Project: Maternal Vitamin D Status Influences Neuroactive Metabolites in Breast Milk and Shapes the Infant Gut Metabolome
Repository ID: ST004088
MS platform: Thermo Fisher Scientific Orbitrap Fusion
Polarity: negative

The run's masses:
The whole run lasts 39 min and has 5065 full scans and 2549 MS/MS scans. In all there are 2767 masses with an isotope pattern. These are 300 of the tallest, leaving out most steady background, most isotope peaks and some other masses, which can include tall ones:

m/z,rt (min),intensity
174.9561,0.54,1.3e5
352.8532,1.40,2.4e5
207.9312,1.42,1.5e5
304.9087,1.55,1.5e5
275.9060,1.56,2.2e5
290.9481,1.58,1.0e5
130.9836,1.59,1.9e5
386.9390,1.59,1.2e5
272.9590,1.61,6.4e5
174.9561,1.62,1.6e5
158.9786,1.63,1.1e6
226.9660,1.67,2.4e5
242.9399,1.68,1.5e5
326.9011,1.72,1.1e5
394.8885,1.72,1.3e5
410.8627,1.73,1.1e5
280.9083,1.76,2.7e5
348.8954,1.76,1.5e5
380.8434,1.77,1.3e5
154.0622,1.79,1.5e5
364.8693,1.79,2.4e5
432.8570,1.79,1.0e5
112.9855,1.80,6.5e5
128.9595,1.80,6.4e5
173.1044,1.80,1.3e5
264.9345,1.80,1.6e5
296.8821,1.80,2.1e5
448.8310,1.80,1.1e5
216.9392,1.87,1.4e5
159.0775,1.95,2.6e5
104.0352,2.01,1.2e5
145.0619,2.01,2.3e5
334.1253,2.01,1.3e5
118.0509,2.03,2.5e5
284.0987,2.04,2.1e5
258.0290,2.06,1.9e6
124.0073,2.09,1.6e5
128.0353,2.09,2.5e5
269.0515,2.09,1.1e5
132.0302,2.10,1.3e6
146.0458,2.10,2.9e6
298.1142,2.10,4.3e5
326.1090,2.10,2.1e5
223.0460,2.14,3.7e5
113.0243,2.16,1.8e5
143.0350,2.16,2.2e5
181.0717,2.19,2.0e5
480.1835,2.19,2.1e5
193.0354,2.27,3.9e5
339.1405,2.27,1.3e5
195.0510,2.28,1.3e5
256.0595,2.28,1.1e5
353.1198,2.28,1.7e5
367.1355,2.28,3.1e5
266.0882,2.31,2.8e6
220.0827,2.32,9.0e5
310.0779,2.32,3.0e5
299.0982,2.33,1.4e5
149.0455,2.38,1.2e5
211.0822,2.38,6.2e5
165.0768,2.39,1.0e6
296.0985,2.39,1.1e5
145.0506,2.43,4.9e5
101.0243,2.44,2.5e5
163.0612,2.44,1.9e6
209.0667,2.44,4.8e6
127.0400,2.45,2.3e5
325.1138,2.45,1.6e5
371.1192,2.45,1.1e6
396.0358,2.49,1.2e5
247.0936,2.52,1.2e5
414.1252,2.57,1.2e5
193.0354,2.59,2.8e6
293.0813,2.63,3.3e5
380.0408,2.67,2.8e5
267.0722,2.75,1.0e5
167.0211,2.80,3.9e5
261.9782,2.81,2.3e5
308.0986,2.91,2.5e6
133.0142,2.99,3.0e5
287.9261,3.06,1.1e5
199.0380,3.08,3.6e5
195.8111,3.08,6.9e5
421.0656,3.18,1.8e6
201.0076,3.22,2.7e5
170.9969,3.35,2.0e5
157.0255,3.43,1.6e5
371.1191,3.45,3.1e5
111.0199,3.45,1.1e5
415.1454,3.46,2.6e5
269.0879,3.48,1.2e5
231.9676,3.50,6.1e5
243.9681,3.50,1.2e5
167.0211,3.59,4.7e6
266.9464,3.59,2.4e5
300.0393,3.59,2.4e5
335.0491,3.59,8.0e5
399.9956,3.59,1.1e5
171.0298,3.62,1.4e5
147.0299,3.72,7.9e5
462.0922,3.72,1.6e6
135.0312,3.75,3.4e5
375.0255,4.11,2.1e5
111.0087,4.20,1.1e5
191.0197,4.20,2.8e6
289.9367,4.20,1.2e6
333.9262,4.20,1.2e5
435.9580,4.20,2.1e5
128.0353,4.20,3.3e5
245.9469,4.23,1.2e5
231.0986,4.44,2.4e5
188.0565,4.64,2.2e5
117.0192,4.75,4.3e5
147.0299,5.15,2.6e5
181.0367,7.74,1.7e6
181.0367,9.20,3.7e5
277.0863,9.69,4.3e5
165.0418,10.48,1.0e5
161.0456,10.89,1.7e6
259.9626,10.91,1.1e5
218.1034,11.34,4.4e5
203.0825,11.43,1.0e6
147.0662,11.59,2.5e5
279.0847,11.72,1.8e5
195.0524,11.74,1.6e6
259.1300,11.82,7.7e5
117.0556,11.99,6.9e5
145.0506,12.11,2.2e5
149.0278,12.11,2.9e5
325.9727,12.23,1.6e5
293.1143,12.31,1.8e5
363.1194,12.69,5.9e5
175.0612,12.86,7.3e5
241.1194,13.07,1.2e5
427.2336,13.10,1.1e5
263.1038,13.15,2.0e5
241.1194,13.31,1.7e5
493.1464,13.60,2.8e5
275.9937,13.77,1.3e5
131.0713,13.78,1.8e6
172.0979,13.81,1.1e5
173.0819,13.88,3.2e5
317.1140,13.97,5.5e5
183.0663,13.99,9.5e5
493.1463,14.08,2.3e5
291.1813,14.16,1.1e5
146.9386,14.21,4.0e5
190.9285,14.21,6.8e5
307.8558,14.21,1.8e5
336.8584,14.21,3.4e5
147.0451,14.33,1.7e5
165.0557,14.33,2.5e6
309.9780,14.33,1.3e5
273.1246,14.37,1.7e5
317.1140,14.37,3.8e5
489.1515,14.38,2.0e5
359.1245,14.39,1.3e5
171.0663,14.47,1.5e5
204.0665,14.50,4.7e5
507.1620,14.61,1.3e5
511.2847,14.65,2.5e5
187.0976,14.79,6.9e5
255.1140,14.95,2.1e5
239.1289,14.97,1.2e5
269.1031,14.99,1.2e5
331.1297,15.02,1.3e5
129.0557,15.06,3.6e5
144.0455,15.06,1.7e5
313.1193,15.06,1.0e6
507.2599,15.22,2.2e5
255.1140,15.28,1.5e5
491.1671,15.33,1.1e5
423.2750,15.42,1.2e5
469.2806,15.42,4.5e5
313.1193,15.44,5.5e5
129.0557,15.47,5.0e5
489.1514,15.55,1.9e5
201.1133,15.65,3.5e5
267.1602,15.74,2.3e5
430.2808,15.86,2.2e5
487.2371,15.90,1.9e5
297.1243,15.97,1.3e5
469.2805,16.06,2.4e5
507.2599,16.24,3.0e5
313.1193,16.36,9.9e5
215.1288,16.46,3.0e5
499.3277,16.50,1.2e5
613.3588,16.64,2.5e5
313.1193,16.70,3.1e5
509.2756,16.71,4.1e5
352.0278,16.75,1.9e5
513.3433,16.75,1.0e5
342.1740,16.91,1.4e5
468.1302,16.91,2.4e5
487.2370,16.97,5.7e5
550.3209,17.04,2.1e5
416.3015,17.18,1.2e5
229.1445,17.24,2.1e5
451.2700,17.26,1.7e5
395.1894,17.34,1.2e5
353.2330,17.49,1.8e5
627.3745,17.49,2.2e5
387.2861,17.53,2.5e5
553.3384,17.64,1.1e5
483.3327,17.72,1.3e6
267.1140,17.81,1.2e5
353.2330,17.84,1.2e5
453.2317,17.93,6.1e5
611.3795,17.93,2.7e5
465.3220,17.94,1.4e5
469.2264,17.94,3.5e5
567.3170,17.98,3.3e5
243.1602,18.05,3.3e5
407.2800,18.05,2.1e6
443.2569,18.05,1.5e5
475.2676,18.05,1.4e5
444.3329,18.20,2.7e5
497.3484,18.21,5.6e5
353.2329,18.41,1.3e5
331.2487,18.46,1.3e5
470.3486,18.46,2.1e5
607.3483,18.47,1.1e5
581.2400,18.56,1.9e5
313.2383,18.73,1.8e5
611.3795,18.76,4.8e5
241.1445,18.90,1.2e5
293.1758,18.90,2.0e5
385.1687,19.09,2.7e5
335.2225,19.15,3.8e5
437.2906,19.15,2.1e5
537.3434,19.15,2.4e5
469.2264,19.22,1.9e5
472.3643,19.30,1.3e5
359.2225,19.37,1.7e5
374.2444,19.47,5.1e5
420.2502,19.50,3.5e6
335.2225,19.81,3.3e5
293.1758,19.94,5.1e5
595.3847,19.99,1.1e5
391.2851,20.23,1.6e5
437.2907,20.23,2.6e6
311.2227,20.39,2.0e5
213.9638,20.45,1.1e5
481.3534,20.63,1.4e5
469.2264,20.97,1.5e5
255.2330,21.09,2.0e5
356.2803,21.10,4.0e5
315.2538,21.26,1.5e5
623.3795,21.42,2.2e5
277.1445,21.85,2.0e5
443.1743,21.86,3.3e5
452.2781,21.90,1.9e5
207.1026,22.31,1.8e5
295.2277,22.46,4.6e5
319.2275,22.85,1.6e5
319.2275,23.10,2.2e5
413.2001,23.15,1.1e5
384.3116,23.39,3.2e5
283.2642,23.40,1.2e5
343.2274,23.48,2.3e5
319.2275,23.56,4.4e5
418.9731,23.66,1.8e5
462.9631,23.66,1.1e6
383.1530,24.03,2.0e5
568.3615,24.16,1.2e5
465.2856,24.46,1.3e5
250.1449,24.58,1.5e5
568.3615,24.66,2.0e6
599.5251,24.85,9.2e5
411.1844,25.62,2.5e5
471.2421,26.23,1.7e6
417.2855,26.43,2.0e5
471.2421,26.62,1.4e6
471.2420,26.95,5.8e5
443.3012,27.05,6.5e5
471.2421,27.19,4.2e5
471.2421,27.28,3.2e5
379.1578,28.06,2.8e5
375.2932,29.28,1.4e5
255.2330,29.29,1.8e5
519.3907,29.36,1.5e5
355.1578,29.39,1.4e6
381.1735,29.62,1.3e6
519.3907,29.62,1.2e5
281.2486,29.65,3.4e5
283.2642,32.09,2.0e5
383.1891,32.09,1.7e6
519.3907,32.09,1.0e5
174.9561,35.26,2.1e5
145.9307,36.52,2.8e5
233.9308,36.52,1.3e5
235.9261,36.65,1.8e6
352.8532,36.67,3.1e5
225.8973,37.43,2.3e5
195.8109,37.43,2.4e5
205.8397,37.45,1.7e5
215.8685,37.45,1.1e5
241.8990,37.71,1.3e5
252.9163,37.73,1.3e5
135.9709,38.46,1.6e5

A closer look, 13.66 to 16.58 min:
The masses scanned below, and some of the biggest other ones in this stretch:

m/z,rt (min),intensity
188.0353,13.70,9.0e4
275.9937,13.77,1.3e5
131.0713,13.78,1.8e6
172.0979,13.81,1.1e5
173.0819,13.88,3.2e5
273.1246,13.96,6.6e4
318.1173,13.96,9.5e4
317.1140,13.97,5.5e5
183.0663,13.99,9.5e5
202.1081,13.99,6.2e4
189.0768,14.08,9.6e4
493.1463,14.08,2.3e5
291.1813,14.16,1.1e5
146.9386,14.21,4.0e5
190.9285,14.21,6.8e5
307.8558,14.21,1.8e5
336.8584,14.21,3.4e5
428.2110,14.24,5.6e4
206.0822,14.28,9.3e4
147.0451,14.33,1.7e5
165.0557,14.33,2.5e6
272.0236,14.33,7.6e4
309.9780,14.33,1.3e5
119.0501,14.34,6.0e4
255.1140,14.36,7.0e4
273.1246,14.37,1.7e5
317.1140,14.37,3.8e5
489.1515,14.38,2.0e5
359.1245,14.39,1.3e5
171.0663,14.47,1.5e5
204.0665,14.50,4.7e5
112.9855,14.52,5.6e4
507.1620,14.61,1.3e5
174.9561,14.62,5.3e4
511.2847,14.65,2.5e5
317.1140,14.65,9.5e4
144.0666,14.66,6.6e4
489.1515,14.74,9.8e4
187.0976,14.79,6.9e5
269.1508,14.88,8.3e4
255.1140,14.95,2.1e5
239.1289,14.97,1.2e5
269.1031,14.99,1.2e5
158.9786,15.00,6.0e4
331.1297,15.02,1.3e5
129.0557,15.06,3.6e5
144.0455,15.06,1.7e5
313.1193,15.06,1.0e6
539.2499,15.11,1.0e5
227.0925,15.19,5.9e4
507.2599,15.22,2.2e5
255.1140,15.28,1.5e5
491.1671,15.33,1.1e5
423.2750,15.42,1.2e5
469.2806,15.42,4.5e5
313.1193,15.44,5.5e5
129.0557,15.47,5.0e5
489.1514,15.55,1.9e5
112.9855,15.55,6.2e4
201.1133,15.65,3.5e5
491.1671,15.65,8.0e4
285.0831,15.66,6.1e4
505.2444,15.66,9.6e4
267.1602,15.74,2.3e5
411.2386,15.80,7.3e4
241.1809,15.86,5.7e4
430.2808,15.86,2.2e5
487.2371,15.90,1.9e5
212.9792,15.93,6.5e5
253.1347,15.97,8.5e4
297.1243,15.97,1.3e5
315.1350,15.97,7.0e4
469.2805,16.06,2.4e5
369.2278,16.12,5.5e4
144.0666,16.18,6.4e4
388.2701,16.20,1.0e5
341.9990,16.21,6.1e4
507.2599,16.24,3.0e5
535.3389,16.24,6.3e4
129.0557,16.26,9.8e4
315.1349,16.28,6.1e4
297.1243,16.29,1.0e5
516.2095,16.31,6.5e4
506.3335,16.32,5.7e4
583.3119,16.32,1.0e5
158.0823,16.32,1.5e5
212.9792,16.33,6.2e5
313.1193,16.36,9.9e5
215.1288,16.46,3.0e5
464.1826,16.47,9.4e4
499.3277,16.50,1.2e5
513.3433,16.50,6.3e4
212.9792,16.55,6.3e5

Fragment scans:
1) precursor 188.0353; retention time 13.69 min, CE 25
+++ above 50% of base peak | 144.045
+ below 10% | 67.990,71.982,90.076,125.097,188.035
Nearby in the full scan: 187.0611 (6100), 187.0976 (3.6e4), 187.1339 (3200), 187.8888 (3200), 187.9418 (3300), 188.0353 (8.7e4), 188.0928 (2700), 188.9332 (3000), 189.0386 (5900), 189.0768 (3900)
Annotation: C10H6NO3-; most likely C10H7NO3 as [M-H]-. No structure assigned.
Ranked candidates for C10H7NO3 [M-H]-:
Kynurenic acid, O=C(O)c1cc(=O)c2ccccc2[nH]1 (30%)
4-oxo-1H-quinoline-3-carboxylic acid, O=C(O)c1cnc2ccccc2c1O (4%)
something else (66%)
Fragment ions:
188.035 C10H6NO3- (precursor)
144.045 C9H6NO- loss of CO2

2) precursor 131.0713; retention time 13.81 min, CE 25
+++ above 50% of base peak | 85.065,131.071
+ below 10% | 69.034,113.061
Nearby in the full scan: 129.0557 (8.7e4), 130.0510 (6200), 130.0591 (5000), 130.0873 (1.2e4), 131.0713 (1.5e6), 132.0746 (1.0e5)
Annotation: Ion formula C6H11O3-; adduct and structure open. Class: Fatty Acyls.
Fragment ions:
131.071 C6H11O3- (precursor)
85.065 C5H9O- loss of CH2O2
69.034 C4H5O- loss of C2H6O2

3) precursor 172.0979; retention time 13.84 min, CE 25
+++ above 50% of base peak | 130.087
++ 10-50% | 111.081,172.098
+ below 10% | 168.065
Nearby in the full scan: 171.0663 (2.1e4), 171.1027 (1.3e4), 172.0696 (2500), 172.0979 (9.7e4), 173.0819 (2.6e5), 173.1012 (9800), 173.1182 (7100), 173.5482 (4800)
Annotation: C8H14NO3-; most likely C8H15NO3 as [M-H]-. No structure assigned. Class: Carboxylic acids and derivatives.
Fragment ions:
172.098 C8H14NO3- (precursor)
130.087 C6H12NO2- loss of C2H2O
111.081 C7H11O- loss of CH3NO2

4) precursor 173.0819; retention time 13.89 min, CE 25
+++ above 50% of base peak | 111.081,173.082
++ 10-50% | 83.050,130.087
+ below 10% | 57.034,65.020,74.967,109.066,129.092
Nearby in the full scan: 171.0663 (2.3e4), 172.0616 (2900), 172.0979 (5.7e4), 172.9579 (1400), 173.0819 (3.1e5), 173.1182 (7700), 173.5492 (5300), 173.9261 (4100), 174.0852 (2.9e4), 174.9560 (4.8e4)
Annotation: [M-H]-, C8H14O4, O=C(O)CCCCCCC(=O)O, Suberic acid [level 2] Stereochemistry is not determined. (Lipids and lipid-like molecules / Fatty Acyls).
Fragment ions:
173.082 C8H13O4- (precursor)
129.092 C7H13O2- loss of CO2
111.081 C7H11O- loss of CH2O3
109.066 C7H9O- loss of CH2O2 + H2O
83.050 C5H7O- loss of C3H6O3
57.034 C3H5O-

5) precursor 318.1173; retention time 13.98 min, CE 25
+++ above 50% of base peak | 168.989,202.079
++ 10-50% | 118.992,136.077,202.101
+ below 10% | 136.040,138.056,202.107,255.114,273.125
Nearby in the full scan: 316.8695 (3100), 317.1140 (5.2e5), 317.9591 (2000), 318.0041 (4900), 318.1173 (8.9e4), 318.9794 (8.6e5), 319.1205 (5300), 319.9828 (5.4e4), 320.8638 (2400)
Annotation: Unassigned.

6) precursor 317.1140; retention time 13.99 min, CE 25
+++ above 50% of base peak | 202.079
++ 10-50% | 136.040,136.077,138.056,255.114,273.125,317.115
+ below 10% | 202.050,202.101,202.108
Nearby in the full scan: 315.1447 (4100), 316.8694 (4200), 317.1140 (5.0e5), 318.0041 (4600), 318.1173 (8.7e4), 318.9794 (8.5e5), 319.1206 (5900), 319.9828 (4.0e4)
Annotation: Candidate ion formulas, none certain: C16H17N2O5-, score 0.56. If right, neutral C16H18N2O5, [M-H]-. Under C16H17N2O5-: fragments: 202.050 C11H8NO3-, 138.056 C7H8NO2-, 136.077 C8H10NO-, 136.040 C7H6NO2-.

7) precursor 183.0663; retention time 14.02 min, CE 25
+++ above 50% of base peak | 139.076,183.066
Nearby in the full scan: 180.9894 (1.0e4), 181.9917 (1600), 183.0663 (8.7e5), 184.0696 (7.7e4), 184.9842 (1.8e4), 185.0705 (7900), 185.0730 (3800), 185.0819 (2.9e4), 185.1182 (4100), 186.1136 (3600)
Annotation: C9H11O4-; most likely C9H12O4 as [M-H]-. No structure assigned. A better scan would help confirm this.
Fragment ions:
183.066 C9H11O4- (precursor)
139.076 C8H11O2- loss of CO2

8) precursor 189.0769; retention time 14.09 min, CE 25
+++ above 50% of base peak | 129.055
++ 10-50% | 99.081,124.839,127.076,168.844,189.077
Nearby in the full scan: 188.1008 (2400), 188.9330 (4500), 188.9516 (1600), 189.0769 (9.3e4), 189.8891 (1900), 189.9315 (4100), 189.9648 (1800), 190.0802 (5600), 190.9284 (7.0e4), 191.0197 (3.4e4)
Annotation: Ion formula C8H13O5-; adduct and structure open.
Fragment ions:
189.077 C8H13O5- (precursor)
129.055 C6H9O3- loss of C2H4O2
127.076 C7H11O2- loss of CH2O3
99.081 C6H11O- loss of C2H2O4

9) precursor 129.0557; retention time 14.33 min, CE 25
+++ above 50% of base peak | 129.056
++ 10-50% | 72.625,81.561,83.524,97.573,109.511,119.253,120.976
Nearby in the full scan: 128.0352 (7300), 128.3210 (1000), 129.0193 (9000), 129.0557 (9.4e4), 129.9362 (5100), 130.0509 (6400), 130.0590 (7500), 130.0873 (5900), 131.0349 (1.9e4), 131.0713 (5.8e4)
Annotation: Ion formula C6H9O3-; adduct and structure open. A better scan would help confirm this. Some main peaks are unassigned, so the spectrum may be mixed.

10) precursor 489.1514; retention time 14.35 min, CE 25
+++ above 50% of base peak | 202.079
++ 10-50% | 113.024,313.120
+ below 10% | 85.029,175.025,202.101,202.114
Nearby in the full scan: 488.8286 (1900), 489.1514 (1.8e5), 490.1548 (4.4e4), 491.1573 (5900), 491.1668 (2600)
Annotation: Precursor loses C6H8O6 to 313.120.

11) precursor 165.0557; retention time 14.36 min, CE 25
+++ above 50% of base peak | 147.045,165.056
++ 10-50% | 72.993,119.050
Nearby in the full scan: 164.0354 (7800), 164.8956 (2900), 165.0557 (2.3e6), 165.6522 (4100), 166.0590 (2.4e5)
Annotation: Ion formula C9H9O3-; adduct and structure open.
Fragment ions:
165.056 C9H9O3- (precursor)
147.045 C9H7O2- loss of H2O
119.050 C8H7O- loss of CH2O2
72.993 C2HO3- loss of C7H8

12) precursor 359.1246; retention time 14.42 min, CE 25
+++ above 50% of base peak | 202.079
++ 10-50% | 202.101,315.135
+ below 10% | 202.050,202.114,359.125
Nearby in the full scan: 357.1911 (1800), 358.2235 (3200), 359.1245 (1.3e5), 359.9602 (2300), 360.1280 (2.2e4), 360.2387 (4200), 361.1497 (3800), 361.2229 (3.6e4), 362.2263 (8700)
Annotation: Candidate ion formulas, none certain: C18H19N2O6-, score 0.81. If right, neutral C18H20N2O6, [M-H]-.

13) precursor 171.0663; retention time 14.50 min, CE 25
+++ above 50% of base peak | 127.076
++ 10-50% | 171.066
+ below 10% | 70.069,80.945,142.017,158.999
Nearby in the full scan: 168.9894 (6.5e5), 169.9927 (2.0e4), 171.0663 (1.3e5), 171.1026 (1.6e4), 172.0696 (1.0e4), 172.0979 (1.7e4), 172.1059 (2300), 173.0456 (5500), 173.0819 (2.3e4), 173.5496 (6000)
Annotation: C8H11O4-; most likely C8H12O4 as [M-H]-. No structure assigned.
Ranked candidates for C8H12O4 [M-H]-:
1,4-Cyclohexanedicarboxylic acid, O=C(O)C1CCC(C(=O)O)CC1 (30%)
something else (70%)
Fragment ions:
171.066 C8H11O4- (precursor)
127.076 C7H11O2- loss of CO2

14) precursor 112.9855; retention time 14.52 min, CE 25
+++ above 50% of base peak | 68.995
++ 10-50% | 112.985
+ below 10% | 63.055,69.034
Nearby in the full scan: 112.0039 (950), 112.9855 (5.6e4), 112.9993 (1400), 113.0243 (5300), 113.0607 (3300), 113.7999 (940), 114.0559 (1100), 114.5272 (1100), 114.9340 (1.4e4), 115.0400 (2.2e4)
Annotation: [M-H]- of C2HF3O2; best candidate, uncertain: Trifluoroacetic acid, O=C(O)C(F)(F)F. Class: Carboxylic acids and derivatives.
Ranked candidates for C2HF3O2 [M-H]-:
Trifluoroacetic acid, O=C(O)C(F)(F)F (61%)
2,2-difluoro-2-hydroxyacetyl fluoride, O=C(F)C(O)(F)F (7%)
3,3,4-trifluorodioxetane, FC1OOC1(F)F (4%)
something else (28%)
Fragment ions:
112.985 C2F3O2- (precursor)
68.995 CF3- loss of CO2

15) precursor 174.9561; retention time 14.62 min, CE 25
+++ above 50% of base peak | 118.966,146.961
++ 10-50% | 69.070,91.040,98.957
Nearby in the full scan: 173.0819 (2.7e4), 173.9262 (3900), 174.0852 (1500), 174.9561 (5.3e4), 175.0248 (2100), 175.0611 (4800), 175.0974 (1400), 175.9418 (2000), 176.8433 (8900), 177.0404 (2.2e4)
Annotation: Likely inorganic or metal-containing ion. A better scan would help confirm this.

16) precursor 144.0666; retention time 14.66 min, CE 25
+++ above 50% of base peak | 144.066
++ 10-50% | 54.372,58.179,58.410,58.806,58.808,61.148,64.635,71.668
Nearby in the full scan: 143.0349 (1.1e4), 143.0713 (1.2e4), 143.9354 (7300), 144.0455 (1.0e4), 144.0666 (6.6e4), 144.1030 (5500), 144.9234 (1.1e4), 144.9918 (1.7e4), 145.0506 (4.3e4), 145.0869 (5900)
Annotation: Ion formula C6H10NO3-; adduct and structure open. A better scan would help confirm this.

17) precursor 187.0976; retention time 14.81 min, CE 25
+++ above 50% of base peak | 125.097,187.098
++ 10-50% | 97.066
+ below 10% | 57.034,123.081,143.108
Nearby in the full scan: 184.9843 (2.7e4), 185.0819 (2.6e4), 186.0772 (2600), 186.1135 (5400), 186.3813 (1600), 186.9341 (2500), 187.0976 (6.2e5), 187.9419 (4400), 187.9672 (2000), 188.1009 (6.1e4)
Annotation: Level 2: Azelaic acid | C9H16O4 | [M-H]- | O=C(O)CCCCCCCC(=O)O. Belongs to Lipids and lipid-like molecules / Fatty Acyls.
Fragment ions:
187.098 C9H15O4- (precursor)
143.108 C8H15O2- loss of CO2
125.097 C8H13O- loss of CH2O3
123.081 C8H11O- loss of CH2O2 + H2O
97.066 C6H9O- loss of C3H6O3
57.034 C3H5O-

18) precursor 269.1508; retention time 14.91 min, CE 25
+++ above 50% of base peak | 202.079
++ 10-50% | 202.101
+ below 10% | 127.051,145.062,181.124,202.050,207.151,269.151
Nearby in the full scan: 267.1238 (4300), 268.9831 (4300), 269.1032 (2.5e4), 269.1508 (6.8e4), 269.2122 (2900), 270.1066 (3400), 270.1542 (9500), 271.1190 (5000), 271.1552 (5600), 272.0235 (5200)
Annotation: Not annotated.

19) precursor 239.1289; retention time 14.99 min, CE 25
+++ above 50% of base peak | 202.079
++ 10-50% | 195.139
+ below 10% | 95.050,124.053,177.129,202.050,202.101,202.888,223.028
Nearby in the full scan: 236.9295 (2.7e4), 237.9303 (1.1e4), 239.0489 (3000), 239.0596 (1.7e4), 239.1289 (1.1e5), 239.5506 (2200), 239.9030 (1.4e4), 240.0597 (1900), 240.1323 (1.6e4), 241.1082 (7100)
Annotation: Tentative composition C13H19O4-. Some main peaks are unassigned, so the spectrum may be mixed.

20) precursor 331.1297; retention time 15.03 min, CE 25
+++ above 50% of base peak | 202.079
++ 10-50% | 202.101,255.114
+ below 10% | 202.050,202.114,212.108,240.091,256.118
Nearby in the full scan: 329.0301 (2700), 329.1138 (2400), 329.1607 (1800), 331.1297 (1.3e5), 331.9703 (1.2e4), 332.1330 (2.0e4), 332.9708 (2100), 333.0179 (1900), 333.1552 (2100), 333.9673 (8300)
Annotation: Candidate ion formulas, none certain: C17H19N2O5-, score 0.85. If right, neutral C17H20N2O5, [M-H]-. Under C17H19N2O5-: fragments: 212.108 C14H14NO-, 202.050 C11H8NO3-.

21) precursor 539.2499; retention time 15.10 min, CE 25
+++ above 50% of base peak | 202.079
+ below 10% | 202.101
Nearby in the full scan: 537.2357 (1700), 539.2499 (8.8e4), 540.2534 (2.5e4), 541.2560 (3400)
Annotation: Candidate ion formulas, none certain: C22H44N4O5PS2-, score 0.49.

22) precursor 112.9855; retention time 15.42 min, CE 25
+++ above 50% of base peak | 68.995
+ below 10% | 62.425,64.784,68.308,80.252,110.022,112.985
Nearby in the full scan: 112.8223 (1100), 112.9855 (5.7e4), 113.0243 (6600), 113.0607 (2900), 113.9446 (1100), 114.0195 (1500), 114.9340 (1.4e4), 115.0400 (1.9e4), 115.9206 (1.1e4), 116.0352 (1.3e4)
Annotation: [M-H]- of C2HF3O2; best candidate, uncertain: Trifluoroacetic acid, O=C(O)C(F)(F)F. Class: Carboxylic acids and derivatives. A better scan would help confirm this.
Ranked candidates for C2HF3O2 [M-H]-:
Trifluoroacetic acid, O=C(O)C(F)(F)F (55%)
2,2-difluoro-2-hydroxyacetyl fluoride, O=C(F)C(O)(F)F (6%)
difluoromethyl carbonofluoridate, O=C(F)OC(F)F (4%)
something else (35%)
Fragment ions:
112.985 C2F3O2- (precursor)
68.995 CF3- loss of CO2

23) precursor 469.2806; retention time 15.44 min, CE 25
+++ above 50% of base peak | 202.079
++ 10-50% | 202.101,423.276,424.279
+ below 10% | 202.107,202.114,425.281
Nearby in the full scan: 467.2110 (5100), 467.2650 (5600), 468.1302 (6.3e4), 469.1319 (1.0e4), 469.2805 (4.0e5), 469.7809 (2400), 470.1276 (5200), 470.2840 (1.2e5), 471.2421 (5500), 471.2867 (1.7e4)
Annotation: Ion formula C25H41O8-; adduct and structure open.

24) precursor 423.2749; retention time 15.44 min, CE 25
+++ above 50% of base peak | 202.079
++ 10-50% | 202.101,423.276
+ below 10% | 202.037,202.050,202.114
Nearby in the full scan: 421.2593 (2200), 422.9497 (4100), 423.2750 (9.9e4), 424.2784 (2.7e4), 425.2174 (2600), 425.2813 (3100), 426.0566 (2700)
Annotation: C24H39O6-; most likely C24H40O6 as [M-H]-. No structure assigned. Another ion of the same compound would help confirm this.

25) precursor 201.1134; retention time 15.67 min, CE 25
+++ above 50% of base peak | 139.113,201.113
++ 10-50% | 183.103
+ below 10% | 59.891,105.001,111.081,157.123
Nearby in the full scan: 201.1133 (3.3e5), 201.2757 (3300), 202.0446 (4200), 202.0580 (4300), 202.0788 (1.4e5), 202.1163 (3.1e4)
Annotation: Likely Sebacic acid, O=C(O)CCCCCCCCC(=O)O (C10H18O4, [M-H]-). Class: Fatty Acyls.
Ranked candidates for C10H18O4 [M-H]-:
Sebacic acid, O=C(O)CCCCCCCCC(=O)O (81%)
something else (19%)
Fragment ions:
201.113 C10H17O4- (precursor)
183.103 C10H15O3- loss of H2O
157.123 C9H17O2- loss of CO2
139.113 C9H15O- loss of CH2O3
111.081 C7H11O- loss of C3H6O3

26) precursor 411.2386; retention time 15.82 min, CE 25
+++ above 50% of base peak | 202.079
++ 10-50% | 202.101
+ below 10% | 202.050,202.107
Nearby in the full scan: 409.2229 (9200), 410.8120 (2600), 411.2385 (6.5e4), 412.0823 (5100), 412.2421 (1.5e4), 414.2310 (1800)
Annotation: Tentative composition C22H35O7-.

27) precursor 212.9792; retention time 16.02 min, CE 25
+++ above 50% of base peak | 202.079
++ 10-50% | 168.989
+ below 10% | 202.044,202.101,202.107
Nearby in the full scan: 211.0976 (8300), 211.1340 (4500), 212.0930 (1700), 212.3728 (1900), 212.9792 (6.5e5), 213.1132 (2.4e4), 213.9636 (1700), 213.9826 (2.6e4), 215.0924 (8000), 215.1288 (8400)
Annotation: Ion formula C4F7O2-; adduct and structure open. Some main peaks are unassigned, so the spectrum may be mixed.

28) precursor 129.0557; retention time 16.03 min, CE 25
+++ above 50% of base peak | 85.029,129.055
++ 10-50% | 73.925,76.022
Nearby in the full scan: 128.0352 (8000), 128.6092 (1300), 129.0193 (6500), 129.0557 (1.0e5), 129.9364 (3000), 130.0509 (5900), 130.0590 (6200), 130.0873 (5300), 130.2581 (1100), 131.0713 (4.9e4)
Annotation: C6H9O3-; most likely C6H10O3 as [M-H]-. No structure assigned.

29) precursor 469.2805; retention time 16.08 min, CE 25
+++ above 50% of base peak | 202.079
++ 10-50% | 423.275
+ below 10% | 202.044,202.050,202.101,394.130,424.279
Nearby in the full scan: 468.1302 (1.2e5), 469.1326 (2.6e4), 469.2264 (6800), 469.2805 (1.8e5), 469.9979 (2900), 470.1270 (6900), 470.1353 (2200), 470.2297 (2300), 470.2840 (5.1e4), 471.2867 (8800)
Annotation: Ion formula C25H41O8-; adduct and structure open.
Fragment ions:
423.275 C24H39O6- loss of CH2O2

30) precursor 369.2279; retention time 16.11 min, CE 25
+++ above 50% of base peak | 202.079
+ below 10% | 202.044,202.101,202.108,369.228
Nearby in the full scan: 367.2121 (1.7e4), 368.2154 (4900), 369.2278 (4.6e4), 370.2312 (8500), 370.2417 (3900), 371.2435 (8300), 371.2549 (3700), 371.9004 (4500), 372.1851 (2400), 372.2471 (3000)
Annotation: Candidate ion formulas, none certain: C20H33O6-, score 0.50. If right, neutral C20H34O6, [M-H]-.

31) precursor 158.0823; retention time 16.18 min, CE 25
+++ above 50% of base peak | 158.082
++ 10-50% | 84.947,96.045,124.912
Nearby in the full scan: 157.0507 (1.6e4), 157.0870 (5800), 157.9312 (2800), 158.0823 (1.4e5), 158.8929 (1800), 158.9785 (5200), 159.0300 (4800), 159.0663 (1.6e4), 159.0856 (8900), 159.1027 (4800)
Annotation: C7H12NO3-; most likely C7H13NO3 as [M-H]-. No structure assigned.

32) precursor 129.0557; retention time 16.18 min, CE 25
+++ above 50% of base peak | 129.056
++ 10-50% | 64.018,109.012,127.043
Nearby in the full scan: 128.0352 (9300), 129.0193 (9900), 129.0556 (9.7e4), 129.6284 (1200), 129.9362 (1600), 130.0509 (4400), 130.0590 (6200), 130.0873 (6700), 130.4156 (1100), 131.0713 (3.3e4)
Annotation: Ion formula C6H9O3-; adduct and structure open.

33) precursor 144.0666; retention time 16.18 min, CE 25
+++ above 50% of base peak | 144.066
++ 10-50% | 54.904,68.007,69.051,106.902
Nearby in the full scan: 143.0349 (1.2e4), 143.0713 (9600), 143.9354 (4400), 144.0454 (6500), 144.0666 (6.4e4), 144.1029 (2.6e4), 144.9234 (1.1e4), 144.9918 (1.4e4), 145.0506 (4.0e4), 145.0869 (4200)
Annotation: Tentative composition C6H10NO3-.

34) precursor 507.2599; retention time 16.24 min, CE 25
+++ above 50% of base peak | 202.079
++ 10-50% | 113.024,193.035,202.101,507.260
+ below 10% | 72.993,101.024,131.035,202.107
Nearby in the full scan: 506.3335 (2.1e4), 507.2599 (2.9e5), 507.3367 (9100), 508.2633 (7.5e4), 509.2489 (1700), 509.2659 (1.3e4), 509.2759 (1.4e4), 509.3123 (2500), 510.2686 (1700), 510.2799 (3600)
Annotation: The ion is best explained as C27H39O9-.
Fragment ions:
507.260 C27H39O9- (precursor)
193.035 C6H9O7-
131.035 C5H7O4-
113.024 C5H5O3-
72.993 C2HO3-

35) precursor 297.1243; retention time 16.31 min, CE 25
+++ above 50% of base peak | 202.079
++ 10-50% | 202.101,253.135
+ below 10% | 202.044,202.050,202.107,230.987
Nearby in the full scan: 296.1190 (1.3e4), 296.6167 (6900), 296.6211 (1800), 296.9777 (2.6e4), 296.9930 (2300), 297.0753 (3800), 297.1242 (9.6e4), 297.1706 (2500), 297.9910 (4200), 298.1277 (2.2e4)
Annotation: Precursor loses CO2 to 253.135. Candidate ion formulas, none certain: C17H17N2O3-, score 0.89. If right, neutral C17H18N2O3, [M-H]-. Under C17H17N2O3-: assigned product ions: 253.135 C16H17N2O-, 202.050 C11H8NO3-.

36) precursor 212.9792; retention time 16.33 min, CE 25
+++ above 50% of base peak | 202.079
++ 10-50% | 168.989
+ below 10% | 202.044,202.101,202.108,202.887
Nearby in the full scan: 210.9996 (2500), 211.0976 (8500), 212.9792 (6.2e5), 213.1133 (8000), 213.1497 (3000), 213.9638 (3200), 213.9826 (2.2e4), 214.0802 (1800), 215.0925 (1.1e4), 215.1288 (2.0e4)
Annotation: Ion formula C4F7O2-; adduct and structure open. Some main peaks are unassigned, so the spectrum may be mixed.

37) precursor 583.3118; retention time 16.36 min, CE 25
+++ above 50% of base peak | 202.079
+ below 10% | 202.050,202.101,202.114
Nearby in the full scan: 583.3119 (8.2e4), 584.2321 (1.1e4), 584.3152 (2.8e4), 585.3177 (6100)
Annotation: Tentative composition C30H47O11-.
Ranked candidates for C30H48O11 [M-H]-:
Cholic acid glucuronide, CC(CCC(=O)O)C1CCC2C3C(O)CC4CC(OC5OC(C(=O)O)C(O)C(O)C5O)CCC4(C)C3CC(O)C12C (5%)
choloyl-24-O-(beta-glucuronate), CC(CCC(=O)OC1OC(C(=O)O)C(O)C(O)C1O)C1CCC2C3C(O)CC4CC(O)CCC4(C)C3CC(O)C12C (5%)
hyocholoyl-24-O-(beta-glucuronate), CC(CCC(=O)OC1OC(C(=O)O)C(O)C(O)C1O)C1CCC2C3C(O)C(O)C4CC(O)CCC4(C)C3CCC12C (4%)
something else (86%)

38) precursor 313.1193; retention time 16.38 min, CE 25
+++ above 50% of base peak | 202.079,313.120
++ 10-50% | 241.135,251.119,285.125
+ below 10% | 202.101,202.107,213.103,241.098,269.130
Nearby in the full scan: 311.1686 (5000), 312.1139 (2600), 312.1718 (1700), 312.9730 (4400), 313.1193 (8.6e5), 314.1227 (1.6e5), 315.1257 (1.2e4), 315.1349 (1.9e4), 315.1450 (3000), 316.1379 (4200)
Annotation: Precursor loses CO to 285.125, CO2 to 269.130.

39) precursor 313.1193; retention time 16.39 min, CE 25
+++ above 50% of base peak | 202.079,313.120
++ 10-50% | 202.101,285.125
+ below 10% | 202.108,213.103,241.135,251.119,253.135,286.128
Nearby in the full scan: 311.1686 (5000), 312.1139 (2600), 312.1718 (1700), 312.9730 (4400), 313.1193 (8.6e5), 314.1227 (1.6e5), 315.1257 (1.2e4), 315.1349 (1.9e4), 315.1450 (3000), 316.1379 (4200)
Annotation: Precursor loses CO to 285.125. Candidate ion formulas, none certain: C17H17N2O4-, score 0.85. If right, neutral C17H18N2O4, [M-H]-. Under C17H17N2O4-: fragments: 251.119 C16H15N2O-, 241.135 C15H17N2O-, 213.103 C13H13N2O-.

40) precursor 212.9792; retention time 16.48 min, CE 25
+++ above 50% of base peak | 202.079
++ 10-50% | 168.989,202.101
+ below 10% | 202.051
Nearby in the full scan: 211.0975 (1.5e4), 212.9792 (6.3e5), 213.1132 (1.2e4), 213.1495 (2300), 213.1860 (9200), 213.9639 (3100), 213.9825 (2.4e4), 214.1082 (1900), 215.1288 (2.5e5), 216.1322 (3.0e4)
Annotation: Ion formula C4F7O2-; adduct and structure open. Some main peaks are unassigned, so the spectrum may be mixed.

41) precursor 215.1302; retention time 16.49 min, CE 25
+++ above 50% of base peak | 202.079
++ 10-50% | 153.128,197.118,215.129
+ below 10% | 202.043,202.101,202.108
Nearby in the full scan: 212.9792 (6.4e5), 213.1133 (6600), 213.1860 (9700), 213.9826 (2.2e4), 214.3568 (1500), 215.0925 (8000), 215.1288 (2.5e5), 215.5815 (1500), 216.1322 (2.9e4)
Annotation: Tentative composition C11H19O4-. Some main peaks are unassigned, so the spectrum may be mixed.

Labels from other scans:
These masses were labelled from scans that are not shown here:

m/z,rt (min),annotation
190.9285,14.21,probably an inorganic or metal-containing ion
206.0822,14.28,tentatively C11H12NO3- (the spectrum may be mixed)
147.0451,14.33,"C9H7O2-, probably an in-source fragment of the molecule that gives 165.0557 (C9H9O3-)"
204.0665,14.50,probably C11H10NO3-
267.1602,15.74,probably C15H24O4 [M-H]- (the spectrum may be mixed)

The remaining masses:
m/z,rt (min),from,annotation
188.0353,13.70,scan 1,probably C10H7NO3 [M-H]-
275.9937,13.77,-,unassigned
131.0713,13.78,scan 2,C6H11O3-
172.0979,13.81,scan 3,probably C8H15NO3 [M-H]-
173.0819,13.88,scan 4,"putatively Suberic acid, C8H14O4 [M-H]-"
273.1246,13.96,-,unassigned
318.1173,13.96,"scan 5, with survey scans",probably an isotope peak of 317.1140
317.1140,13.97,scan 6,unassigned
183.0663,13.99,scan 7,probably C9H12O4 [M-H]-
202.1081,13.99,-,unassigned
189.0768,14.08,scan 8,C8H13O5-
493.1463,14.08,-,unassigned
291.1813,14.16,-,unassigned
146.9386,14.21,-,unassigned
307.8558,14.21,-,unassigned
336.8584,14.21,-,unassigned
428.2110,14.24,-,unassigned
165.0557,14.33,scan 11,C9H9O3-
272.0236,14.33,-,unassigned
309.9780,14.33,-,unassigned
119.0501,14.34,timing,probably an in-source fragment of the molecule that gives 165.0557 (C9H9O3-)
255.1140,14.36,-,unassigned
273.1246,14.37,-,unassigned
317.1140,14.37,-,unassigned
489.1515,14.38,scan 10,unassigned
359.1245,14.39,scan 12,unassigned
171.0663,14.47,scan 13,probably C8H12O4 [M-H]-
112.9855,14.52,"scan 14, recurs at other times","tentatively Trifluoroacetic acid, C2HF3O2 [M-H]-, usually a lab contaminant (perhaps background, or a peak's tail)"
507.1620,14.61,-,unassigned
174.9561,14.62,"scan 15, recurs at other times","probably an inorganic or metal-containing ion (perhaps background, or a peak's tail)"
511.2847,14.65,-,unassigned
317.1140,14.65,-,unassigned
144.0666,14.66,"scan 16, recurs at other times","probably C6H10NO3- (perhaps background, or a peak's tail)"
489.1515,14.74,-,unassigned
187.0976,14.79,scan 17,"putatively Azelaic acid, C9H16O4 [M-H]-"
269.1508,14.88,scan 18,unassigned
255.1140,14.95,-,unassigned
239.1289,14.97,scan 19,tentatively C13H19O4- (the spectrum may be mixed)
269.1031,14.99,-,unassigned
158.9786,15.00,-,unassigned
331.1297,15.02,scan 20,unassigned
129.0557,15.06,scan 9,probably C6H9O3- (the spectrum may be mixed)
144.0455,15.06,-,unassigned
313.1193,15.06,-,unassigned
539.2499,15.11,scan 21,unassigned
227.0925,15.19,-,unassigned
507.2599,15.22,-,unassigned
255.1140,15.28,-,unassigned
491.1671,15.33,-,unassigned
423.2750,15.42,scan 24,probably C24H40O6 [M-H]-
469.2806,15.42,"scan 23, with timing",probably [M+HCOO]- of the molecule that gives 423.2750 (C24H40O6)
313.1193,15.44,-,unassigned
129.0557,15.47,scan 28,probably C6H10O3 [M-H]-
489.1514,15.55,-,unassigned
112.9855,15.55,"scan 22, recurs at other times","tentatively Trifluoroacetic acid, C2HF3O2 [M-H]-, usually a lab contaminant (perhaps background, or a peak's tail)"
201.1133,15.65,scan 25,"likely Sebacic acid, C10H18O4 [M-H]-"
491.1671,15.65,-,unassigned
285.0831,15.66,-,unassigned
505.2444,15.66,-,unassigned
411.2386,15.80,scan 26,tentatively C22H35O7-
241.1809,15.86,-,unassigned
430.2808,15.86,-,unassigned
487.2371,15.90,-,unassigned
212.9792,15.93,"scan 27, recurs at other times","probably C4F7O2- (the spectrum may be mixed) (perhaps background, or a peak's tail)"
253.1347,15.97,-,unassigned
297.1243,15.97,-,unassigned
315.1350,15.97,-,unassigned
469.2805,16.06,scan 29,C25H41O8-
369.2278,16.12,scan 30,unassigned
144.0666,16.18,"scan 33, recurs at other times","tentatively C6H10NO3- (perhaps background, or a peak's tail)"
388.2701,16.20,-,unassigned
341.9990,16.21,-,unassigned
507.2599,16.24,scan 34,C27H39O9-
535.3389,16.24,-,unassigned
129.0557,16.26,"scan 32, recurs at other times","probably C6H9O3- (perhaps background, or a peak's tail)"
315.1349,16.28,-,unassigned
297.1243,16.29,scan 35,unassigned
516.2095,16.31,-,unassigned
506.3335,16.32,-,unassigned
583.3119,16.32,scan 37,tentatively C30H47O11-
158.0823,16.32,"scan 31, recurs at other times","probably C7H13NO3 [M-H]- (perhaps background, or a peak's tail)"
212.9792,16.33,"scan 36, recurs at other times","probably C4F7O2- (the spectrum may be mixed) (perhaps background, or a peak's tail)"
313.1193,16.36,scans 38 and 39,unassigned
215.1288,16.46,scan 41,tentatively C11H19O4- (the spectrum may be mixed)
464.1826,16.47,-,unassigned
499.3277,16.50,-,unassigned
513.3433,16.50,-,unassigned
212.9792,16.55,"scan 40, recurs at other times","probably C4F7O2- (the spectrum may be mixed) (perhaps background, or a peak's tail)"

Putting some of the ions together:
- At 15.42 min, 2 masses probably come from one molecule, C24H40O6: 423.2750 [M-H]- and 469.2806 [M+HCOO]-.